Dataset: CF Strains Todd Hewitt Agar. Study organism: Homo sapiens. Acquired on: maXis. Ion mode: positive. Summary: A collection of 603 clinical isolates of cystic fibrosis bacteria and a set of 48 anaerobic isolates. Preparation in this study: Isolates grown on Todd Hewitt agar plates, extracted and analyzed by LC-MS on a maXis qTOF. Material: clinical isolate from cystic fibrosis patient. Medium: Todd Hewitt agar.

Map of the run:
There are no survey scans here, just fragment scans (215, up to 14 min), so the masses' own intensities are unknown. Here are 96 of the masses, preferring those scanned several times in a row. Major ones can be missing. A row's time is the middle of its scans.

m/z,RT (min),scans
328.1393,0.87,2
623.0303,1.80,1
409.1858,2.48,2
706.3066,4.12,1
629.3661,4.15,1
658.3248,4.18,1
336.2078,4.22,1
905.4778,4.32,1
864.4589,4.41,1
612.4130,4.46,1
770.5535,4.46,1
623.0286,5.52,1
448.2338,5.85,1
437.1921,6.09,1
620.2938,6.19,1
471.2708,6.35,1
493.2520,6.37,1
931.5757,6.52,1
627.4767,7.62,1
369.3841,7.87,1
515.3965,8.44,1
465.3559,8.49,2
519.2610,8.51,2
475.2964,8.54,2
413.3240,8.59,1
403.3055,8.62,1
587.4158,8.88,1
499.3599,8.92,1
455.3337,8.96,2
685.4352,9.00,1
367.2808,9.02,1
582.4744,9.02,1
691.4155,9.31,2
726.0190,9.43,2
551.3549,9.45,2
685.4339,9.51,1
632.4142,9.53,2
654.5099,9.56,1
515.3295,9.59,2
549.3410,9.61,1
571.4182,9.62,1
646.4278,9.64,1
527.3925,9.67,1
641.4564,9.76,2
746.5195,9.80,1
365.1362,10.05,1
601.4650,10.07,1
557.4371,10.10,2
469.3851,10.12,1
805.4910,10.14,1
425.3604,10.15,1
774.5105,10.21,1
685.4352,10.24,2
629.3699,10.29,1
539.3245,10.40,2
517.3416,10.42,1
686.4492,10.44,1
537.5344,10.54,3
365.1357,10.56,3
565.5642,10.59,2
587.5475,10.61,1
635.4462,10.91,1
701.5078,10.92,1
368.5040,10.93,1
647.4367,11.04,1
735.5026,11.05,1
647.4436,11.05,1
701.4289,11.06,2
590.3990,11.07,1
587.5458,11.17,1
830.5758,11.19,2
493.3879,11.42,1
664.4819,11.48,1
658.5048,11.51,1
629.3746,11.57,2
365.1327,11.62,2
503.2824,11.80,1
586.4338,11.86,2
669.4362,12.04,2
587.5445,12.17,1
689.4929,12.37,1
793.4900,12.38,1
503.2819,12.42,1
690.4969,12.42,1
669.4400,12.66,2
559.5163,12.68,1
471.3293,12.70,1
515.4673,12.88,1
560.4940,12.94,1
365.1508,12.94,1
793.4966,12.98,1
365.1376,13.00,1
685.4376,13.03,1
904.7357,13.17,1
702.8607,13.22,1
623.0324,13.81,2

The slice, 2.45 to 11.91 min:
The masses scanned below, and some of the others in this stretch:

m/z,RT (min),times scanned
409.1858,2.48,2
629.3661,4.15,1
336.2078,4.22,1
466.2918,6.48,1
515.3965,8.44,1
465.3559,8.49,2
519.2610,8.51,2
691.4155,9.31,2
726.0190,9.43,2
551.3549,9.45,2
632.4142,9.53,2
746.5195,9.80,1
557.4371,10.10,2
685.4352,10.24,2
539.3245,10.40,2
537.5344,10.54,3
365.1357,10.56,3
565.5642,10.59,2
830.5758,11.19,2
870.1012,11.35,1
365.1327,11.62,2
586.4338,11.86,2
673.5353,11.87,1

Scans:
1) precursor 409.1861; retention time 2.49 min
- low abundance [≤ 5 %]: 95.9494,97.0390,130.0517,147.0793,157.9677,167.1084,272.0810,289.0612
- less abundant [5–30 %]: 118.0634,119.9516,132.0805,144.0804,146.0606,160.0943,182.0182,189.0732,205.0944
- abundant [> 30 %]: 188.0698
C22H25N4O4+; most likely C22H24N4O4 as [M+H]+. No structure assigned. Confidence 0.84.
Peak assignments: m/z 97.0390 C4H5N2O+ | m/z 118.0634 C8H8N+ | m/z 132.0805 C9H10N+ | m/z 144.0804 C10H10N+ | m/z 146.0606 C9H8NO+ | m/z 147.0793 C10H11O+ | m/z 182.0182 C6H4N3O4+ | m/z 188.0698 C11H10NO2+

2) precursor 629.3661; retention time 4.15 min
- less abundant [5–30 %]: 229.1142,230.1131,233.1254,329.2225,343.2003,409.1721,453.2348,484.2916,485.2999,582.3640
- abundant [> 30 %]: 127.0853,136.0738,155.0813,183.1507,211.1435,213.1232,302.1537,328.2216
Tentative composition C32H49N6O7+. Confidence 0.63.
Possible structures for C32H48N6O7 [M+H]+ (probability): CCC(C)C(NC(=O)C1CCCN1C(=O)C(Cc1ccccc1)NC(=O)C1CCCN1C(=O)CN)C(=O)NC(C(=O)O)C(C)C, p=20% | other, p=80%
Peak assignments: m/z 127.0853 C6H11N2O+ | m/z 155.0813 C7H11N2O2+ | m/z 211.1435 C11H19N2O2+ | m/z 213.1232 C10H17N2O3+ | m/z 229.1142 C5H17N4O6+ | m/z 230.1131 C9H16N3O4+ | m/z 302.1537 C21H20NO+ | m/z 328.2216 C16H30N3O4+ | m/z 343.2003 C20H27N2O3+

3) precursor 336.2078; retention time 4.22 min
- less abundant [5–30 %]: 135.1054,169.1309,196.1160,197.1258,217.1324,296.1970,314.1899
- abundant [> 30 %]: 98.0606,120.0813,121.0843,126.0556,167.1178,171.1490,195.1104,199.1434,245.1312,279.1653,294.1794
Low-mass fragments fit 126.0556 C6H8NO2+, 120.0813 C8H10N+, 98.0606 C5H8NO+. Formula: undetermined. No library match.

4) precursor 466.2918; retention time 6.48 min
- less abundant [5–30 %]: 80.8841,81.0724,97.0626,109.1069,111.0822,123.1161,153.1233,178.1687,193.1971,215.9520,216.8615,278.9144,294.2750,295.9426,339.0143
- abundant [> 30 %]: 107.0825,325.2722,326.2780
Fragments are those of a lysophosphatidylethanolamine. Mass fits LPE 17:1, C22H44NO7P, as [M+H]+.
Peak assignments: m/z 123.1161 C9H15+ | m/z 325.2722 C20H37O3+

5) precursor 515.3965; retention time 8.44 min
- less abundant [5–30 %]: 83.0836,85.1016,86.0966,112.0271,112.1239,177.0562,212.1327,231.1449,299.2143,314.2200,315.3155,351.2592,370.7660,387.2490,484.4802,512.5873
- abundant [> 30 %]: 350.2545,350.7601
Low-mass fragments fit 86.0966 C5H12N+, 85.1016 C6H13+. Formula: undetermined. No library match.

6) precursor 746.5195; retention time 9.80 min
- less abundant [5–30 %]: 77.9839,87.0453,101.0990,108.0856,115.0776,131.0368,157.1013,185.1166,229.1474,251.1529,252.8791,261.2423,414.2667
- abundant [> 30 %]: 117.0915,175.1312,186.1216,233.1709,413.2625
Low-mass fragments fit 157.1013 C12H13+, 117.0915 C6H13O2+. Formula: undetermined. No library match.

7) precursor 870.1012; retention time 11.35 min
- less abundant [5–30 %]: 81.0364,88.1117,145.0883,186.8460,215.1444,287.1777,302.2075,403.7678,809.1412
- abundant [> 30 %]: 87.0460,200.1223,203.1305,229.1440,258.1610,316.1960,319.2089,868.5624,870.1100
Low-mass fragments fit 88.1117 C5H14N+. Formula: undetermined. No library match.

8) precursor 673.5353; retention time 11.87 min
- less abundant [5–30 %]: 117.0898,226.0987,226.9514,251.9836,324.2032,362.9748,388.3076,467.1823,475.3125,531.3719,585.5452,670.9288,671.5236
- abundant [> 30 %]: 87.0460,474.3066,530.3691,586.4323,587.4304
Formula: undetermined. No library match.

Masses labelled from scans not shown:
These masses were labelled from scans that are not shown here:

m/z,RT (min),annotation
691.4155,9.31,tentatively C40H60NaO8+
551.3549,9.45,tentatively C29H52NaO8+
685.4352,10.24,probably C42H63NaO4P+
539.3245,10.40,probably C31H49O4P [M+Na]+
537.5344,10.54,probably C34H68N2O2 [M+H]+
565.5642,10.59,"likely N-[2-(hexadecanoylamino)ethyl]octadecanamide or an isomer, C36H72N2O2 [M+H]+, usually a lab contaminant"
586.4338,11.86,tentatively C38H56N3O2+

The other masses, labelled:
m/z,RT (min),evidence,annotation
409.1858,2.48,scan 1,probably C22H24N4O4 [M+H]+
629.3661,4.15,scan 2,tentatively C32H49N6O7+
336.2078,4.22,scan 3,unknown
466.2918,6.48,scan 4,"LPE 17:1, C22H44NO7P [M+H]+"
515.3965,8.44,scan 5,unknown
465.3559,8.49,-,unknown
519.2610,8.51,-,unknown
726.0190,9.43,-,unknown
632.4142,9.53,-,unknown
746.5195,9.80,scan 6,unknown
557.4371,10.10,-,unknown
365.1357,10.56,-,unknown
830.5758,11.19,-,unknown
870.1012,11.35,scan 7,unknown
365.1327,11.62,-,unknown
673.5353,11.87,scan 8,unknown